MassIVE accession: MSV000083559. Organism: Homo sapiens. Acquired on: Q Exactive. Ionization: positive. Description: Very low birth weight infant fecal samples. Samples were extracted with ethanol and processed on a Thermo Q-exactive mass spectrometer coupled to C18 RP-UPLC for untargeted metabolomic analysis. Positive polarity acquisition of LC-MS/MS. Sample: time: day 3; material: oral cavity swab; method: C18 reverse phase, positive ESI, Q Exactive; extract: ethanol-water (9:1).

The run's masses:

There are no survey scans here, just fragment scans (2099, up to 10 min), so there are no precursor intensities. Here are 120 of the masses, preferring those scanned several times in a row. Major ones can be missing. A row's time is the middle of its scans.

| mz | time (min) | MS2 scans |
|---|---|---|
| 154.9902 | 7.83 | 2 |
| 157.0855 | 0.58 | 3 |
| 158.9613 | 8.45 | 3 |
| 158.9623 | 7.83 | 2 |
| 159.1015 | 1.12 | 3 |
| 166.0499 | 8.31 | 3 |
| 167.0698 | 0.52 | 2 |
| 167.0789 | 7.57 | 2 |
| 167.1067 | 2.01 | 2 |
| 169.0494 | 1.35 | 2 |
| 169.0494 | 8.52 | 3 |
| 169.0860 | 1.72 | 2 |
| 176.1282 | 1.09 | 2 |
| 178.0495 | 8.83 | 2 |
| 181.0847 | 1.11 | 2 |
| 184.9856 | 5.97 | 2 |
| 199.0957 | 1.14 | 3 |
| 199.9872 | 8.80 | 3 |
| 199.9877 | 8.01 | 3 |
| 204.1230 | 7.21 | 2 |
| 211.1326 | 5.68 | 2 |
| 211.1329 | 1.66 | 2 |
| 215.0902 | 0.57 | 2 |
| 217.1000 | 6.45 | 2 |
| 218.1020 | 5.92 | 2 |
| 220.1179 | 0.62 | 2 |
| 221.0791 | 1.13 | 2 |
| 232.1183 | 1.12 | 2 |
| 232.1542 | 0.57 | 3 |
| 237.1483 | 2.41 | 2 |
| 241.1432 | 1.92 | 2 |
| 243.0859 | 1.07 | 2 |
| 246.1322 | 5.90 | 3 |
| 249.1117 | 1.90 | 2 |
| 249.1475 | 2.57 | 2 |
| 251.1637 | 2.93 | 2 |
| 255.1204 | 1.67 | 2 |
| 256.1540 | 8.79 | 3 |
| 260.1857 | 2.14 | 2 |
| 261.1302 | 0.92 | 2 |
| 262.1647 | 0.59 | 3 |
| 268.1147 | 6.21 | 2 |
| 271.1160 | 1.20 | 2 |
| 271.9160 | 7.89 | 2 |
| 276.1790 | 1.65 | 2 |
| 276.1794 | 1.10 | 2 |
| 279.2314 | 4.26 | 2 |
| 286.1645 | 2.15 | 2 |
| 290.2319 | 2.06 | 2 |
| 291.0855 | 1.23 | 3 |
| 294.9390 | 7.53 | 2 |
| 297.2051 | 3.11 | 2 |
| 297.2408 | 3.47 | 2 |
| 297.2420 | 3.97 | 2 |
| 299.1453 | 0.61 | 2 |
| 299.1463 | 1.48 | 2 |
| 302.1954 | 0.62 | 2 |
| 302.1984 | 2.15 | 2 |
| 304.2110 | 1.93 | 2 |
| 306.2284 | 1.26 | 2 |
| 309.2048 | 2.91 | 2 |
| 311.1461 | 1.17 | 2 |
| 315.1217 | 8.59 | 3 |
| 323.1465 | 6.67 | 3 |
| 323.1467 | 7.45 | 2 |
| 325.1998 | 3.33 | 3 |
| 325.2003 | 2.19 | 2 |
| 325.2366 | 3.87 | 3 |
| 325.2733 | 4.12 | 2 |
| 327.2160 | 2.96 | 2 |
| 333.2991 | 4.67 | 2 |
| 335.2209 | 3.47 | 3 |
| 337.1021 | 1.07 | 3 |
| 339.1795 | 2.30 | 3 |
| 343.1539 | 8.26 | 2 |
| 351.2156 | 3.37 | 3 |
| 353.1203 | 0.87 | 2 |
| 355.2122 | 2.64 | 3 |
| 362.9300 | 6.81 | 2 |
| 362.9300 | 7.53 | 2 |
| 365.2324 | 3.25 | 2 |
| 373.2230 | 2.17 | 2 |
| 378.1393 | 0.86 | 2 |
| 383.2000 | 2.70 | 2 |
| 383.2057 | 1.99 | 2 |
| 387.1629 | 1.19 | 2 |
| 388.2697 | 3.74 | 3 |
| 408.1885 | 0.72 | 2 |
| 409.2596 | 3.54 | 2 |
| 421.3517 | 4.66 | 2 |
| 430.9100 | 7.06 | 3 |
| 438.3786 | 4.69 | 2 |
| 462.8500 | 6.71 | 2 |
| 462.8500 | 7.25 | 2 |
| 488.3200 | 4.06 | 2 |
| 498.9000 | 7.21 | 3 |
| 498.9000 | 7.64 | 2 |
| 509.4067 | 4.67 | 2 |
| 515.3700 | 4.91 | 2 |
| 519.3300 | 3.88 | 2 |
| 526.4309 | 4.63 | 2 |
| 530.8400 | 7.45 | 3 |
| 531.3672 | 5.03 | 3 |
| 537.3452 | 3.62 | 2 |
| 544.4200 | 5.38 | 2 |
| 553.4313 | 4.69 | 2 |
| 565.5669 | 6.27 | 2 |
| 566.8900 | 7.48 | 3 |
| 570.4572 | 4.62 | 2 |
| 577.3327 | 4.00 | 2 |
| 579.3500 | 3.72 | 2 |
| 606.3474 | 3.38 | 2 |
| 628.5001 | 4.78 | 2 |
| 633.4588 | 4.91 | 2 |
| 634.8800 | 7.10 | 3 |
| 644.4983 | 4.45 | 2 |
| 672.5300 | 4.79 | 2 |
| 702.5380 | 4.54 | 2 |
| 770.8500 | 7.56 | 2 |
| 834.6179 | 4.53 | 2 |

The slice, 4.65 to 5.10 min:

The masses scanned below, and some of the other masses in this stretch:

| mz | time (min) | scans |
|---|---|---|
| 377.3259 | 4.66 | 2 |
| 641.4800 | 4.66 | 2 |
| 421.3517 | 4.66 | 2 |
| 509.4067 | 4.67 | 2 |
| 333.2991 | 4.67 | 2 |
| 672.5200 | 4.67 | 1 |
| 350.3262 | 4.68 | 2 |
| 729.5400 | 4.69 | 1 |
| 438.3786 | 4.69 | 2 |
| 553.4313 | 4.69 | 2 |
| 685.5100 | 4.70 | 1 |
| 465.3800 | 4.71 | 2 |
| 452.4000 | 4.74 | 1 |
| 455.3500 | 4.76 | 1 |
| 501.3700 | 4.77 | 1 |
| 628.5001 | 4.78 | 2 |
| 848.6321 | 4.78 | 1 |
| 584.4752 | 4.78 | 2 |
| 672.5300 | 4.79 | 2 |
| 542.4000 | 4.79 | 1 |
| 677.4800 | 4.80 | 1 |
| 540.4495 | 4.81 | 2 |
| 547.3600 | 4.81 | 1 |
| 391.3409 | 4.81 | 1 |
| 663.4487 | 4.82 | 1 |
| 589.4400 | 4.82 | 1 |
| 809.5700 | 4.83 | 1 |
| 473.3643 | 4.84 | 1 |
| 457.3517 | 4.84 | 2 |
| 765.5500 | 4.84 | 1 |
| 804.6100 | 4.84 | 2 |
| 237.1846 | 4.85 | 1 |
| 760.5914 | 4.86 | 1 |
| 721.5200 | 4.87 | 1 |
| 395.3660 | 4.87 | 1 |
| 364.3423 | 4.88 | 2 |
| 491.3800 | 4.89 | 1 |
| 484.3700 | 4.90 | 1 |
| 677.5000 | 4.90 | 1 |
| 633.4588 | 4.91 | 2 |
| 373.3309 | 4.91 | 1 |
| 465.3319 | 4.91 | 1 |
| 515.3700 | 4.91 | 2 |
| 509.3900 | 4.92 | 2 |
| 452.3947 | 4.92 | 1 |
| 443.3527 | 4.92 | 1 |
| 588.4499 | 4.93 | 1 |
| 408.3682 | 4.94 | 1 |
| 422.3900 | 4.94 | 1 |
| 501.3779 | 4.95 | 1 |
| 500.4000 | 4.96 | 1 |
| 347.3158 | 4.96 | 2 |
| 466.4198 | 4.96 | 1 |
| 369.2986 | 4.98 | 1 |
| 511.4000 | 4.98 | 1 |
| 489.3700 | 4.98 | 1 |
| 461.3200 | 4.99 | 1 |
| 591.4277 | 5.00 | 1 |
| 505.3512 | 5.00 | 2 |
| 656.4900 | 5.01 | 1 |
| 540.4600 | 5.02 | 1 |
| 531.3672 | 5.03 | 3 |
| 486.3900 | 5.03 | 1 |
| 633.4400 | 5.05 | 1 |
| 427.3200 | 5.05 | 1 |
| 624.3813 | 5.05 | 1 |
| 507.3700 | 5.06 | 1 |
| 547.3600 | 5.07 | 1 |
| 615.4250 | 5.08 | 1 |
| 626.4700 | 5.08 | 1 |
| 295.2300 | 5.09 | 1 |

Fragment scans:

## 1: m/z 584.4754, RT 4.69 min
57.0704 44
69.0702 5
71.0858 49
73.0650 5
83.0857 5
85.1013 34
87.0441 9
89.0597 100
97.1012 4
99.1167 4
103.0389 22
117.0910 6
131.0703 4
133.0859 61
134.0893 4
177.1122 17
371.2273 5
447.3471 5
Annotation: [M+NH4]+ of C30H62O9; a weak lead is CCCCCCCCCCCCCCOCCOCCOCCOCCOCCOCCOCCOCCO or something close to it. (p = 0.51). Likely class: Organooxygen compounds.
Fragment ions:
- 57.0704 C4H9+
- 69.0702 C5H9+
- 71.0858 C5H11+
- 73.0650 C4H9O+
- 83.0857 C6H11+
- 85.1013 C6H13+
- 87.0441 C4H7O2+
- 89.0597 C4H9O2+
- 99.1167 C7H15+
- 103.0389 C4H7O3+
- 117.0910 C6H13O2+
- 177.1122 C8H17O4+
- 371.2273 C16H35O9+

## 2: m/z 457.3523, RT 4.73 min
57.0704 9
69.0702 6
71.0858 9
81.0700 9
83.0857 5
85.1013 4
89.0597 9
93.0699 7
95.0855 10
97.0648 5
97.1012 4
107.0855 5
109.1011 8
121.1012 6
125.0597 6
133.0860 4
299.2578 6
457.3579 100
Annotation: Ranked ion formulas (unconfirmed): C26H49O6+, score 0.58. The first would be C26H48O6 as [M+H]+. Under C26H49O6+: fragments: 299.2578 C18H35O3+, 125.0597 C7H9O2+, 109.1011 C8H13+, 107.0855 C8H11+, 97.1012 C7H13+, 97.0648 C6H9O+, 95.0855 C7H11+, 93.0699 C7H9+, 85.1013 C6H13+, 83.0857 C6H11+, 81.0700 C6H9+, 71.0858 C5H11+, 69.0702 C5H9+, 57.0704 C4H9+.

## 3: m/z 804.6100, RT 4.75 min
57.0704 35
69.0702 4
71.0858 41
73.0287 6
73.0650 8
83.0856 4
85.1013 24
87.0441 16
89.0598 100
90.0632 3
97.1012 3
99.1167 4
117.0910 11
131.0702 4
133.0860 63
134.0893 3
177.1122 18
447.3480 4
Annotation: [M+NH4]+ of C40H82O14; a weak lead is CCCCCCCCCCCCCCOCCOCCOCCOCCOCCOCCOCCOCCOCCOCCOCCOCCOCCO or something close to it. (p = 0.52).
Chance of each structure for C40H82O14 [M+NH4]+:
- CCCCCCCCCCCCCCOCCOCCOCCOCCOCCOCCOCCOCCOCCOCCOCCOCCOCCO (0.37)
- something else (0.63)
Fragment ions:
- 57.0704 C4H9+
- 69.0702 C5H9+
- 71.0858 C5H11+
- 73.0287 C3H5O2+
- 73.0650 C4H9O+
- 85.1013 C6H13+
- 87.0441 C4H7O2+
- 89.0598 C4H9O2+
- 117.0910 C6H13O2+
- 177.1122 C8H17O4+

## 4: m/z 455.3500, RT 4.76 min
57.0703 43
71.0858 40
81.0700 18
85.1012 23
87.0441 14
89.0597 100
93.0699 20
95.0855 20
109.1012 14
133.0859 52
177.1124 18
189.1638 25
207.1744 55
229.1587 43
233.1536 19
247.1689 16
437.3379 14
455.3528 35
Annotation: Tentative composition C30H47O3+. A better scan would help confirm this. (p = 0.74).
Fragment ions:
- 57.0703 C4H9+
- 71.0858 C5H11+
- 81.0700 C6H9+
- 85.1012 C6H13+
- 87.0441 C4H7O2+
- 93.0699 C7H9+
- 95.0855 C7H11+
- 109.1012 C8H13+
- 189.1638 C14H21+
- 207.1744 C14H23O+
- 229.1587 C16H21O+
- 233.1536 C15H21O2+
- 247.1689 C16H23O2+
- 437.3379 C30H45O2+ (loss of H2O)
- 455.3528 C30H47O3+ (precursor)

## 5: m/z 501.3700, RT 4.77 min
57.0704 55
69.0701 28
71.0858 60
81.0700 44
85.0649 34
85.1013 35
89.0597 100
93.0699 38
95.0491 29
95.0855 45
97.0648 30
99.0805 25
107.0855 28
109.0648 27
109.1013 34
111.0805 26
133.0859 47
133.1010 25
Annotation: Fragments with one fitting formula: 109.1013 C8H13+, 107.0855 C8H11+, 95.0855 C7H11+, 93.0699 C7H9+, 89.0597 C4H9O2+, 85.1013 C6H13+, 81.0700 C6H9+, 71.0858 C5H11+, 69.0701 C5H9+, 57.0704 C4H9+.

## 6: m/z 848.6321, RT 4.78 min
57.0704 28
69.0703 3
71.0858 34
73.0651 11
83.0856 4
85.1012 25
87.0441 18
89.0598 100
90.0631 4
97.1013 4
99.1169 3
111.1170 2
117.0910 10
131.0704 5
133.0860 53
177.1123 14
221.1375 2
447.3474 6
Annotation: Ion C42H90NO15+, likely [M+NH4]+ of C42H86O15; structure open. (p = 0.96).
Fragment ions:
- 57.0704 C4H9+
- 71.0858 C5H11+
- 73.0651 C4H9O+
- 85.1012 C6H13+
- 87.0441 C4H7O2+
- 89.0598 C4H9O2+
- 117.0910 C6H13O2+
- 131.0704 C6H11O3+
- 177.1123 C8H17O4+
- 447.3474 C28H47O4+

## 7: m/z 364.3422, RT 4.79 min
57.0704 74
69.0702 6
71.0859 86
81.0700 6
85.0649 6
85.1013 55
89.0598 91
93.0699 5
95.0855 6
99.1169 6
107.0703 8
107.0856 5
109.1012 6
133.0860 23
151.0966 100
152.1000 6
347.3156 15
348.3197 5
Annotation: Ion C20H46NO4+, likely [M+NH4]+ of C20H42O4; structure open. (p = 0.97).
Chance of each structure for C20H42O4 [M+NH4]+:
- 2-[2-(2-tetradecoxyethoxy)ethoxy]ethanol, CCCCCCCCCCCCCCOCCOCCOCCO (0.44)
- something else (0.56)
Fragment ions:
- 57.0704 C4H9+
- 69.0702 C5H9+
- 71.0859 C5H11+
- 81.0700 C6H9+
- 85.0649 C5H9O+
- 85.1013 C6H13+
- 93.0699 C7H9+
- 95.0855 C7H11+
- 99.1169 C7H15+
- 107.0703 C4H11O3+
- 107.0856 C8H11+
- 109.1012 C8H13+
- 151.0966 C6H15O4+
- 347.3156 C20H43O4+ (loss of NH3)

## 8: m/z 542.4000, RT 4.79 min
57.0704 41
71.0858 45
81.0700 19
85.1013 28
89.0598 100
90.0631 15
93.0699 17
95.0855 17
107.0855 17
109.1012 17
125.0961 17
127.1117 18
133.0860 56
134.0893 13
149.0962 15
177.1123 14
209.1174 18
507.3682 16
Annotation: Ranked ion formulas (unconfirmed): C30H56NO7+, score 0.16. Fragments with one fitting formula: 109.1012 C8H13+, 107.0855 C8H11+, 95.0855 C7H11+, 93.0699 C7H9+, 89.0598 C4H9O2+, 85.1013 C6H13+, 81.0700 C6H9+, 71.0858 C5H11+, 57.0704 C4H9+.

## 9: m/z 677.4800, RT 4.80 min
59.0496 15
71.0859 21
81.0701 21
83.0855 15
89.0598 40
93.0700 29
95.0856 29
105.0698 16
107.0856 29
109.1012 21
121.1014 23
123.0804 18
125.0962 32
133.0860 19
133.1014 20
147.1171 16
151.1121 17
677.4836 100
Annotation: Ion C34H70NaO11+, likely [M+Na]+ of C34H70O11; structure open. Another ion of the same compound would help confirm this. (p = 0.86).
Fragment ions:
- 59.0496 C3H7O+
- 71.0859 C5H11+
- 81.0701 C6H9+
- 83.0855 C6H11+
- 89.0598 C4H9O2+
- 93.0700 C7H9+
- 95.0856 C7H11+
- 105.0698 C8H9+
- 107.0856 C8H11+
- 109.1012 C8H13+
- 147.1171 C11H15+
- 151.1121 C10H15O+
- 677.4836 C34H70NaO11+ (precursor)

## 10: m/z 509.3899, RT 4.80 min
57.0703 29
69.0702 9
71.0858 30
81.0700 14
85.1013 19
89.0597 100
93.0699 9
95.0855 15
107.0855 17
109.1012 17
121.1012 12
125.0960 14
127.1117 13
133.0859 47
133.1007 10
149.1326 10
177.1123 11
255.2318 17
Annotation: Fragments with one fitting formula: 149.1326 C11H17+, 109.1012 C8H13+, 107.0855 C8H11+, 95.0855 C7H11+, 93.0699 C7H9+, 89.0597 C4H9O2+, 85.1013 C6H13+, 81.0700 C6H9+, 71.0858 C5H11+, 69.0702 C5H9+, 57.0703 C4H9+.

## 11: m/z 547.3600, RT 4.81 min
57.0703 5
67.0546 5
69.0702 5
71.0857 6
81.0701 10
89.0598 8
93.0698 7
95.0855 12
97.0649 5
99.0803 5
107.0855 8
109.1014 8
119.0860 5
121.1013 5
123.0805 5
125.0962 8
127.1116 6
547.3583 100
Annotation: Ion C27H56KO8+, likely [M+K]+ of C27H56O8; structure open. Another ion of the same compound would help confirm this. (p = 0.73).
Fragment ions:
- 57.0703 C4H9+
- 67.0546 C5H7+
- 69.0702 C5H9+
- 71.0857 C5H11+
- 81.0701 C6H9+
- 93.0698 C7H9+
- 95.0855 C7H11+
- 97.0649 C6H9O+
- 99.0803 C6H11O+
- 107.0855 C8H11+
- 109.1014 C8H13+
- 119.0860 C9H11+
- 127.1116 C8H15O+
- 547.3583 C27H56KO8+ (precursor)

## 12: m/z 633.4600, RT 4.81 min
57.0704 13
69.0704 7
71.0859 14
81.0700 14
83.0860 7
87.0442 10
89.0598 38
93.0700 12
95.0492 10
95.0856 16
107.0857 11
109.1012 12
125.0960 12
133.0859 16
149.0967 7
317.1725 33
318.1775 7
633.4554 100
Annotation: Ion C32H66NaO10+, likely [M+Na]+ of C32H66O10; structure open. Another ion of the same compound would help confirm this. (p = 0.78).
Fragment ions:
- 57.0704 C4H9+
- 69.0704 C5H9+
- 71.0859 C5H11+
- 81.0700 C6H9+
- 83.0860 C6H11+
- 87.0442 C4H7O2+
- 89.0598 C4H9O2+
- 93.0700 C7H9+
- 95.0492 C6H7O+
- 95.0856 C7H11+
- 107.0857 C8H11+
- 109.1012 C8H13+
- 633.4554 C32H66NaO10+ (precursor)

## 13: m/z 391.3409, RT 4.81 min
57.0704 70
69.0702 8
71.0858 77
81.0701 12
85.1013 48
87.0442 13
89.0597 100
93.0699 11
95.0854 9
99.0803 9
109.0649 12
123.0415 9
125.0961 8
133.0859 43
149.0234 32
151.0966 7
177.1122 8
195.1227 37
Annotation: [M+H]+ of C22H46O5; a weak lead is 2-[2-[2-(2-tetradecoxyethoxy)ethoxy]ethoxy]ethanol, CCCCCCCCCCCCCCOCCOCCOCCOCCO or something close to it. (p = 0.61).
Fragment ions:
- 57.0704 C4H9+
- 69.0702 C5H9+
- 71.0858 C5H11+
- 81.0701 C6H9+
- 85.1013 C6H13+
- 87.0442 C4H7O2+
- 93.0699 C7H9+
- 95.0854 C7H11+
- 99.0803 C6H11O+
- 109.0649 C7H9O+
- 151.0966 C6H15O4+
- 195.1227 C8H19O5+

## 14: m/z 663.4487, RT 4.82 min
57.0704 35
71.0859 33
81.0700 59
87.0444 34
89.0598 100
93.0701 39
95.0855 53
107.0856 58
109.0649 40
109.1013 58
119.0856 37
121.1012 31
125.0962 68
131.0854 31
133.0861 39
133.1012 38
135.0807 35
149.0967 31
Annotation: Ranked ion formulas (unconfirmed): C38H63O9+, score 0.08. Fragments with one fitting formula: 131.0854 C10H11+, 119.0856 C9H11+, 109.1013 C8H13+, 107.0856 C8H11+, 95.0855 C7H11+, 93.0701 C7H9+, 89.0598 C4H9O2+, 87.0444 C4H7O2+, 81.0700 C6H9+, 71.0859 C5H11+, 57.0704 C4H9+.

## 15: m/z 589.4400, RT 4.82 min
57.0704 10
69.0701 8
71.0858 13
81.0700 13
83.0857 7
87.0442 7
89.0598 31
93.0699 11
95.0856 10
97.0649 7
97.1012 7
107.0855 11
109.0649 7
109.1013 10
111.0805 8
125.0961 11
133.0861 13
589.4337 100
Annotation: Ranked ion formulas (unconfirmed): C31H61N2O8+, score 0.12. Fragments with one fitting formula: 109.1013 C8H13+, 107.0855 C8H11+, 97.1012 C7H13+, 95.0856 C7H11+, 93.0699 C7H9+, 89.0598 C4H9O2+, 87.0442 C4H7O2+, 83.0857 C6H11+, 81.0700 C6H9+, 71.0858 C5H11+, 69.0701 C5H9+, 57.0704 C4H9+.

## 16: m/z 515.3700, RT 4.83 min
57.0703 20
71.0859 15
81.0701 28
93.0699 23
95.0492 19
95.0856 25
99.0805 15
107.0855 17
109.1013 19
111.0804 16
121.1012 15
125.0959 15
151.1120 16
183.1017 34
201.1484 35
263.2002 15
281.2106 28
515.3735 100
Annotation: Tentative composition C32H51O5+. A better scan would help confirm this. (p = 0.74).
Fragment ions:
- 57.0703 C4H9+
- 71.0859 C5H11+
- 81.0701 C6H9+
- 93.0699 C7H9+
- 95.0492 C6H7O+
- 95.0856 C7H11+
- 99.0805 C6H11O+
- 107.0855 C8H11+
- 109.1013 C8H13+
- 111.0804 C7H11O+
- 151.1120 C10H15O+
- 183.1017 C10H15O3+
- 201.1484 C11H21O3+
- 263.2002 C17H27O2+
- 281.2106 C17H29O3+
- 515.3735 C32H51O5+ (precursor)

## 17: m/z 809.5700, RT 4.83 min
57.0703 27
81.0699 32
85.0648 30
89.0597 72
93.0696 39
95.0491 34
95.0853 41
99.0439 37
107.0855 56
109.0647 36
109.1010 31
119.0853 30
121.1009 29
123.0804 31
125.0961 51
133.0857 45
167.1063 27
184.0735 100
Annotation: Appears at about the same time as scan 3, and the two masses fit one molecule, C40H82O14, as [M+NH4]+ there and [M+Na]+ here. Going by this scan only: Fragments with one fitting formula: 119.0853 C9H11+, 109.1010 C8H13+, 107.0855 C8H11+, 95.0853 C7H11+, 93.0696 C7H9+, 89.0597 C4H9O2+, 81.0699 C6H9+, 57.0703 C4H9+.

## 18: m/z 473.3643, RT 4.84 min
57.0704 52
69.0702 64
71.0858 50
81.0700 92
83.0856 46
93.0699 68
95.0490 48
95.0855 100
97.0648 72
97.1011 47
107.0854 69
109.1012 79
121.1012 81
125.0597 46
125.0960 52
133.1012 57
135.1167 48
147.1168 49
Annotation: Ion formula C30H49O4+; adduct and structure open. (p = 0.94).
Fragment ions:
- 57.0704 C4H9+
- 69.0702 C5H9+
- 71.0858 C5H11+
- 81.0700 C6H9+
- 83.0856 C6H11+
- 93.0699 C7H9+
- 95.0490 C6H7O+
- 95.0855 C7H11+
- 97.0648 C6H9O+
- 97.1011 C7H13+
- 107.0854 C8H11+
- 109.1012 C8H13+
- 125.0597 C7H9O2+
- 135.1167 C10H15+
- 147.1168 C11H15+

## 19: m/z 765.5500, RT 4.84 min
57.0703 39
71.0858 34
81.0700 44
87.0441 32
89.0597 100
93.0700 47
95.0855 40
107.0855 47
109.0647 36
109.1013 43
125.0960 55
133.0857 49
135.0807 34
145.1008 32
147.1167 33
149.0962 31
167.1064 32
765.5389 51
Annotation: Tentative composition C44H77O10+. (p = 0.58).
Fragment ions:
- 57.0703 C4H9+
- 71.0858 C5H11+
- 81.0700 C6H9+
- 87.0441 C4H7O2+
- 93.0700 C7H9+
- 95.0855 C7H11+
- 107.0855 C8H11+
- 109.0647 C7H9O+
- 109.1013 C8H13+
- 145.1008 C11H13+
- 147.1167 C11H15+
- 167.1064 C10H15O2+

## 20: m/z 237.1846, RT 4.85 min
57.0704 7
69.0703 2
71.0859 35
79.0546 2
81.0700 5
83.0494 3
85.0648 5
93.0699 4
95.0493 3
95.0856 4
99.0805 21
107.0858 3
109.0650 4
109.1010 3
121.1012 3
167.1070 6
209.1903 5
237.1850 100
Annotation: Ion formula C15H25O2+; adduct and structure open. (p = 0.99).
Fragment ions:
- 57.0704 C4H9+
- 69.0703 C5H9+
- 71.0859 C5H11+
- 79.0546 C6H7+
- 81.0700 C6H9+
- 83.0494 C5H7O+
- 85.0648 C5H9O+
- 93.0699 C7H9+
- 95.0493 C6H7O+
- 95.0856 C7H11+
- 99.0805 C6H11O+
- 107.0858 C8H11+
- 109.0650 C7H9O+
- 109.1010 C8H13+
- 167.1070 C10H15O2+ (loss of C5H10)
- 209.1903 C14H25O+ (loss of CO)
- 237.1850 C15H25O2+ (precursor)

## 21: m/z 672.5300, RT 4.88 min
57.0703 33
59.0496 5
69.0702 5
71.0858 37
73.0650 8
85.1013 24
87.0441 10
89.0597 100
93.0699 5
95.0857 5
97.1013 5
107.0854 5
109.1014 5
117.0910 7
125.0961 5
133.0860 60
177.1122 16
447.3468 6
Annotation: [M+NH4]+ of C34H70O11; a weak lead is CCCCCCCCCCCCCCOCCOCCOCCOCCOCCOCCOCCOCCOCCOCCO or something close to it. (p = 0.58).
Fragment ions:
- 57.0703 C4H9+
- 59.0496 C3H7O+
- 69.0702 C5H9+
- 71.0858 C5H11+
- 73.0650 C4H9O+
- 85.1013 C6H13+
- 87.0441 C4H7O2+
- 89.0597 C4H9O2+
- 93.0699 C7H9+
- 95.0857 C7H11+
- 97.1013 C7H13+
- 107.0854 C8H11+
- 109.1014 C8H13+
- 117.0910 C6H13O2+
- 177.1122 C8H17O4+

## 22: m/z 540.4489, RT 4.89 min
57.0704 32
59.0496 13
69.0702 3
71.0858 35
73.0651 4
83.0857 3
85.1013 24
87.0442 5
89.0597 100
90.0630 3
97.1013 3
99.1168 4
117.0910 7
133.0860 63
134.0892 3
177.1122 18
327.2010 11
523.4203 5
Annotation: Ion C28H62NO8+, likely [M+NH4]+ of C28H58O8; structure open. (p = 0.98). Likely class: Organooxygen compounds.
Chance of each structure for C28H58O8 [M+NH4]+:
- CCCCCCCCCCCCCCOCCOCCOCCOCCOCCOCCOCCO (0.48)
- something else (0.52)
Fragment ions:
- 57.0704 C4H9+
- 59.0496 C3H7O+
- 71.0858 C5H11+
- 73.0651 C4H9O+
- 85.1013 C6H13+
- 87.0442 C4H7O2+
- 117.0910 C6H13O2+
- 327.2010 C14H31O8+
- 523.4203 C28H59O8+ (loss of NH3)

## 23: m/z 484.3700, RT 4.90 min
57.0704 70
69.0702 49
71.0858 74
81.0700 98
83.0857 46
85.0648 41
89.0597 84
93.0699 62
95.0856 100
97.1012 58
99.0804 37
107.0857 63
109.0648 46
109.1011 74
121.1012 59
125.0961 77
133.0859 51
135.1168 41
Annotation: Fragments with one fitting formula: 135.1168 C10H15+, 109.1011 C8H13+, 107.0857 C8H11+, 97.1012 C7H13+, 95.0856 C7H11+, 93.0699 C7H9+, 89.0597 C4H9O2+, 83.0857 C6H11+, 81.0700 C6H9+, 71.0858 C5H11+, 69.0702 C5H9+, 57.0704 C4H9+.

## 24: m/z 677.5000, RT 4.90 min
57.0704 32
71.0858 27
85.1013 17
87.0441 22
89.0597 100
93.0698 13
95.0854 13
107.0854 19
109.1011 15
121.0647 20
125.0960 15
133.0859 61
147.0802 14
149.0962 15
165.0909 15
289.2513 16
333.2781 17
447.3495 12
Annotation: Ranked ion formulas (unconfirmed): C40H69O8+, score 0.17. Fragments with one fitting formula: 109.1011 C8H13+, 107.0854 C8H11+, 95.0854 C7H11+, 93.0698 C7H9+, 89.0597 C4H9O2+, 87.0441 C4H7O2+, 85.1013 C6H13+, 71.0858 C5H11+, 57.0704 C4H9+.

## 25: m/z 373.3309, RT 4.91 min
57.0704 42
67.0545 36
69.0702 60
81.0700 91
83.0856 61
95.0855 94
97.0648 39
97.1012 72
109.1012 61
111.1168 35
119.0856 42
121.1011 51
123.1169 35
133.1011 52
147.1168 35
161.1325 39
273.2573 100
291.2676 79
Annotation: Level 3: related to MG 24:1, with -C5H8 (-68.0626 Da). That gives C22H44O4 ([M+H]+). Treat the relationship as a lead only.
Fragment ions:
- 57.0704 C4H9+
- 67.0545 C5H7+
- 69.0702 C5H9+
- 81.0700 C6H9+
- 83.0856 C6H11+
- 95.0855 C7H11+
- 97.0648 C6H9O+
- 97.1012 C7H13+
- 109.1012 C8H13+
- 111.1168 C8H15+
- 119.0856 C9H11+
- 123.1169 C9H15+
- 147.1168 C11H15+
- 161.1325 C12H17+

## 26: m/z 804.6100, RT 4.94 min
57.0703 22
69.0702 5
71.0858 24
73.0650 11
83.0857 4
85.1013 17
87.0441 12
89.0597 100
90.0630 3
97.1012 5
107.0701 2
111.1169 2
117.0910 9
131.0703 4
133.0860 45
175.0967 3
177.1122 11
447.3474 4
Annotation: [M+NH4]+ of C40H82O14; a weak lead is CCCCCCCCCCCCCCOCCOCCOCCOCCOCCOCCOCCOCCOCCOCCOCCOCCOCCO or something close to it. (p = 0.52).
Chance of each structure for C40H82O14 [M+NH4]+:
- CCCCCCCCCCCCCCOCCOCCOCCOCCOCCOCCOCCOCCOCCOCCOCCOCCOCCO (0.37)
- something else (0.63)
Fragment ions:
- 57.0703 C4H9+
- 69.0702 C5H9+
- 71.0858 C5H11+
- 73.0650 C4H9O+
- 83.0857 C6H11+
- 85.1013 C6H13+
- 87.0441 C4H7O2+
- 89.0597 C4H9O2+
- 97.1012 C7H13+
- 117.0910 C6H13O2+
- 177.1122 C8H17O4+

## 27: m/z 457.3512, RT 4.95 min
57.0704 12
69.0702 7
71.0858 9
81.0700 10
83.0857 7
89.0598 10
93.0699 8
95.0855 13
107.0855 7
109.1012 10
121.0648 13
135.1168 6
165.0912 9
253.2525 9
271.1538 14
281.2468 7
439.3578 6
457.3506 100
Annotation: Ranked ion formulas (unconfirmed): C26H49O6+, score 0.52. The first would be C26H48O6 as [M+H]+. Under C26H49O6+: assigned ions: 281.2468 C18H33O2+, 271.1538 C14H23O5+, 253.2525 C17H33O+, 165.0912 C10H13O2+, 135.1168 C10H15+, 121.0648 C8H9O+, 109.1012 C8H13+, 107.0855 C8H11+, 95.0855 C7H11+, 93.0699 C7H9+, 83.0857 C6H11+, 81.0700 C6H9+, 71.0858 C5H11+, 69.0702 C5H9+, 57.0704 C4H9+.

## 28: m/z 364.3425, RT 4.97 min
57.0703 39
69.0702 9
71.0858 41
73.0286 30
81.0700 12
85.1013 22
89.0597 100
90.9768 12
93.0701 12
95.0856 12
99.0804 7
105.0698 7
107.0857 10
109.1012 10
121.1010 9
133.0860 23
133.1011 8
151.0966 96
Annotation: [M+NH4]+ of C20H42O4; a weak lead is 2-[2-(2-tetradecoxyethoxy)ethoxy]ethanol, CCCCCCCCCCCCCCOCCOCCOCCO or something close to it. (p = 0.67).
Fragment ions:
- 57.0703 C4H9+
- 69.0702 C5H9+
- 71.0858 C5H11+
- 73.0286 C3H5O2+
- 81.0700 C6H9+
- 85.1013 C6H13+
- 93.0701 C7H9+
- 95.0856 C7H11+
- 99.0804 C6H11O+
- 105.0698 C8H9+
- 107.0857 C8H11+
- 109.1012 C8H13+
- 151.0966 C6H15O4+

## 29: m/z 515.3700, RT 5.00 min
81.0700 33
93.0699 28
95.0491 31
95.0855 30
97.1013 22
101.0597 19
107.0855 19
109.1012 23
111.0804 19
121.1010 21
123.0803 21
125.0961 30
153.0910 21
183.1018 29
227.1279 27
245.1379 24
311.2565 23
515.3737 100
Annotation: Tentative composition C32H51O5+. A better scan would help confirm this. (p = 0.79).
Fragment ions:
- 81.0700 C6H9+
- 93.0699 C7H9+
- 95.0491 C6H7O+
- 95.0855 C7H11+
- 97.1013 C7H13+
- 101.0597 C5H9O2+
- 107.0855 C8H11+
- 109.1012 C8H13+
- 111.0804 C7H11O+
- 183.1018 C10H15O3+
- 227.1279 C12H19O4+
- 245.1379 C12H21O5+
- 311.2565 C19H35O3+
- 515.3737 C32H51O5+ (precursor)

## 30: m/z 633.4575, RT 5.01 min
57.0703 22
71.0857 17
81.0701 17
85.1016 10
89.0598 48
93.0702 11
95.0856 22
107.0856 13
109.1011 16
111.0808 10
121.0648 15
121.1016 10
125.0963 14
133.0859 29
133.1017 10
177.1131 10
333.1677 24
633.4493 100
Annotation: Ion C32H66NaO10+, likely [M+Na]+ of C32H66O10; structure open. Another ion of the same compound would help confirm this. (p = 0.73).
Fragment ions:
- 57.0703 C4H9+
- 71.0857 C5H11+
- 81.0701 C6H9+
- 85.1016 C6H13+
- 89.0598 C4H9O2+
- 93.0702 C7H9+
- 95.0856 C7H11+
- 107.0856 C8H11+
- 109.1011 C8H13+
- 111.0808 C7H11O+
- 121.0648 C8H9O+
- 177.1131 C8H17O4+
- 633.4493 C32H66NaO10+ (precursor)

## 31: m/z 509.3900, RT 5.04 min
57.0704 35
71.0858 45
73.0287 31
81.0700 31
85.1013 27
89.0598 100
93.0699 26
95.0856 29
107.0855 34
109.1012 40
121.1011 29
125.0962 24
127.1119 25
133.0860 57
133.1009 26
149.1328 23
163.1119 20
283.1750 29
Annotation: Fragments with one fitting formula: 149.1328 C11H17+, 109.1012 C8H13+, 107.0855 C8H11+, 95.0856 C7H11+, 93.0699 C7H9+, 89.0598 C4H9O2+, 85.1013 C6H13+, 81.0700 C6H9+, 73.0287 C3H5O2+, 71.0858 C5H11+, 57.0704 C4H9+.

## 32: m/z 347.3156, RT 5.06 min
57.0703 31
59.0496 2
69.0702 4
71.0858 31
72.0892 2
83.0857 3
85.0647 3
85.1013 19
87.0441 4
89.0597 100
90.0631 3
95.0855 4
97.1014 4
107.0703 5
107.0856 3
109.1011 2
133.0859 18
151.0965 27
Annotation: Appears at about the same time as scan 28, and together they fit one molecule, C20H42O4, as [M+NH4]+ there and [M+H]+ here. [M+H]+ of C20H42O4; probably 2-[2-(2-tetradecoxyethoxy)ethoxy]ethanol, CCCCCCCCCCCCCCOCCOCCOCCO or a near isomer. (p = 0.70).
Fragment ions:
- 57.0703 C4H9+
- 69.0702 C5H9+
- 71.0858 C5H11+
- 85.1013 C6H13+
- 107.0703 C4H11O3+
- 151.0965 C6H15O4+

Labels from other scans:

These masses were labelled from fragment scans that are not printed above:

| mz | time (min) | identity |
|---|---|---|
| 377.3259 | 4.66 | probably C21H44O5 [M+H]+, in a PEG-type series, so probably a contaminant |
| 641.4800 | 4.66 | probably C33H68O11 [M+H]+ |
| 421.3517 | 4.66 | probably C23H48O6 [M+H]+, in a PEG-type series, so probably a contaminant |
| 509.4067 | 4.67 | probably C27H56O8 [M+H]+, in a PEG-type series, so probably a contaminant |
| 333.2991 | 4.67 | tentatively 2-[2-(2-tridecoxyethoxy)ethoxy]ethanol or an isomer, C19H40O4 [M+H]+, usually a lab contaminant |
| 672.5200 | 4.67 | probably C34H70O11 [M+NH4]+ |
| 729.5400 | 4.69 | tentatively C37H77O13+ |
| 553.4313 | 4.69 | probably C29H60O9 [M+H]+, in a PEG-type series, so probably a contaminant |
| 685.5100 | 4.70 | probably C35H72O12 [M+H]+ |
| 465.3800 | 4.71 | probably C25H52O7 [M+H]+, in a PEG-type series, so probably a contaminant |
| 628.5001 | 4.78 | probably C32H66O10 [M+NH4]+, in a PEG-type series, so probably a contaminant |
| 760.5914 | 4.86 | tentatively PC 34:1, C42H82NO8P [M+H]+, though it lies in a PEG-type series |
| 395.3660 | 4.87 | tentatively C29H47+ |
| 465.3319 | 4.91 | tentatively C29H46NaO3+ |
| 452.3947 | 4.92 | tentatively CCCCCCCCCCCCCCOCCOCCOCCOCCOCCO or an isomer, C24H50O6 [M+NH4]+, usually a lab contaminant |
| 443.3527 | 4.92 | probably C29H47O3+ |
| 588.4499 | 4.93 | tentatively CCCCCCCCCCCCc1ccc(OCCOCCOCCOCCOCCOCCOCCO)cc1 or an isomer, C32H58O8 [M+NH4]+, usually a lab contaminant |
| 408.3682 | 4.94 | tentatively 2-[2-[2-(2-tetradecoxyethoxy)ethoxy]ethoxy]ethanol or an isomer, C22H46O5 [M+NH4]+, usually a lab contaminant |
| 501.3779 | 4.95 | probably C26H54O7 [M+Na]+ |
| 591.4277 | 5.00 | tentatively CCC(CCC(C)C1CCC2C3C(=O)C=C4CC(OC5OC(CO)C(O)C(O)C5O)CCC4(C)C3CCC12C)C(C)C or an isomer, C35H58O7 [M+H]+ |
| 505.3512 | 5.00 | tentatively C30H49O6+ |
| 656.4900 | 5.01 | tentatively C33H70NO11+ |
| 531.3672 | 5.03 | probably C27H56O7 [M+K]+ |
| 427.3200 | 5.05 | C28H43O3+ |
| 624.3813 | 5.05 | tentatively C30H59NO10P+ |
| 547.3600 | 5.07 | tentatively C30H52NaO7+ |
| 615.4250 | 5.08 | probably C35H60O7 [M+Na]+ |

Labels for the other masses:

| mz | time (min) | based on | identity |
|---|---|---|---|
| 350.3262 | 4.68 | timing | probably [M+NH4]+ of the molecule that gives 333.2991 (tentatively 2-[2-(2-tridecoxyethoxy)ethoxy]ethanol or an isomer), usually a lab contaminant |
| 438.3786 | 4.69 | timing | probably [M+NH4]+ of the molecule that gives 421.3517 (C23H48O6), in a PEG-type series, so probably a contaminant |
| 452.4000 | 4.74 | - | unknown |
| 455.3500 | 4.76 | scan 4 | tentatively C30H47O3+ |
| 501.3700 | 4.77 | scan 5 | unknown |
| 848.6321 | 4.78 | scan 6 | probably C42H86O15 [M+NH4]+ |
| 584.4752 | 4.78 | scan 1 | tentatively CCCCCCCCCCCCCCOCCOCCOCCOCCOCCOCCOCCOCCO or an isomer, C30H62O9 [M+NH4]+, usually a lab contaminant |
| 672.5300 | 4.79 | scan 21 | tentatively CCCCCCCCCCCCCCOCCOCCOCCOCCOCCOCCOCCOCCOCCOCCO or an isomer, C34H70O11 [M+NH4]+, usually a lab contaminant |
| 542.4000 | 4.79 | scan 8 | unknown |
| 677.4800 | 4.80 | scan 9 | probably C34H70O11 [M+Na]+ |
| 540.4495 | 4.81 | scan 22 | probably C28H58O8 [M+NH4]+, in a PEG-type series, so probably a contaminant |
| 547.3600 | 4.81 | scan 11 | probably C27H56O8 [M+K]+ |
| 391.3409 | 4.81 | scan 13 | tentatively 2-[2-[2-(2-tetradecoxyethoxy)ethoxy]ethoxy]ethanol or an isomer, C22H46O5 [M+H]+, usually a lab contaminant |
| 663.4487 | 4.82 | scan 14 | unknown |
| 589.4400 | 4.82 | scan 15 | unknown |
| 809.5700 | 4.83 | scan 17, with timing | probably [M+Na]+ of the molecule that gives 804.6100 (C40H82O14), usually a lab contaminant |
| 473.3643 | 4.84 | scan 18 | C30H49O4+ |
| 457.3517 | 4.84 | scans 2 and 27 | unknown |
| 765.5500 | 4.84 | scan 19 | tentatively C44H77O10+ |
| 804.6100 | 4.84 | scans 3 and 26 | tentatively CCCCCCCCCCCCCCOCCOCCOCCOCCOCCOCCOCCOCCOCCOCCOCCOCCOCCO or an isomer, C40H82O14 [M+NH4]+, usually a lab contaminant |
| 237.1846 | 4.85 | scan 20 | C15H25O2+ |
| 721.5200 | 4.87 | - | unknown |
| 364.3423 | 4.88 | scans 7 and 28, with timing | probably [M+NH4]+ of the molecule that gives 347.3158 (likely 2-[2-(2-tetradecoxyethoxy)ethoxy]ethanol or an isomer), usually a lab contaminant |
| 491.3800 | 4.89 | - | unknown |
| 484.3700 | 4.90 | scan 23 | unknown |
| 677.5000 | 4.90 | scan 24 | unknown |
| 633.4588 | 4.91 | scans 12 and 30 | probably C32H66O10 [M+Na]+ |
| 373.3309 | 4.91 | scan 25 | probably C22H44O4 [M+H]+ |
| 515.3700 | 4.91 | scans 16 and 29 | tentatively C32H51O5+ |
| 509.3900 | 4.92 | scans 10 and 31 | unknown |
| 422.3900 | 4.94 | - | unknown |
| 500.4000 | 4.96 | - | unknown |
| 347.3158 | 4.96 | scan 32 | likely 2-[2-(2-tetradecoxyethoxy)ethoxy]ethanol or an isomer, C20H42O4 [M+H]+, usually a lab contaminant |
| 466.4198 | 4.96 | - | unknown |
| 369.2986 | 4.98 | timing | probably [M+Na]+ of the molecule that gives 347.3158 (likely 2-[2-(2-tetradecoxyethoxy)ethoxy]ethanol or an isomer), usually a lab contaminant |
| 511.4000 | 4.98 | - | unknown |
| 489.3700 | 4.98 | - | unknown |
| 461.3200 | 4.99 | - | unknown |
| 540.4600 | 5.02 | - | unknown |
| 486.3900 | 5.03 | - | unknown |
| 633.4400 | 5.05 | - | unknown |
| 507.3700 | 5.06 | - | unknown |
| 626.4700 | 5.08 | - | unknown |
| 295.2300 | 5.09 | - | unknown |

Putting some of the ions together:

- At 4.66 min, 2 masses probably come from one molecule, C23H48O6, in a PEG-type series, so probably a contaminant: 421.3517 [M+H]+ and 438.3786 [M+NH4]+.
- At 4.67 min, 2 masses probably come from one molecule, tentatively 2-[2-(2-tridecoxyethoxy)ethoxy]ethanol or an isomer (C19H40O4), usually a lab contaminant: 333.2991 [M+H]+ and 350.3262 [M+NH4]+.
- At 4.84 min, 2 masses probably come from one molecule, tentatively CCCCCCCCCCCCCCOCCOCCOCCOCCOCCOCCOCCOCCOCCOCCOCCOCCOCCO or an isomer (C40H82O14), usually a lab contaminant: 804.6100 [M+NH4]+ and 809.5700 [M+Na]+.
- At 4.96 min, 3 masses probably come from one molecule, likely 2-[2-(2-tetradecoxyethoxy)ethoxy]ethanol or an isomer (C20H42O4), usually a lab contaminant: 347.3158 [M+H]+, 369.2986 [M+Na]+ and 364.3423 [M+NH4]+.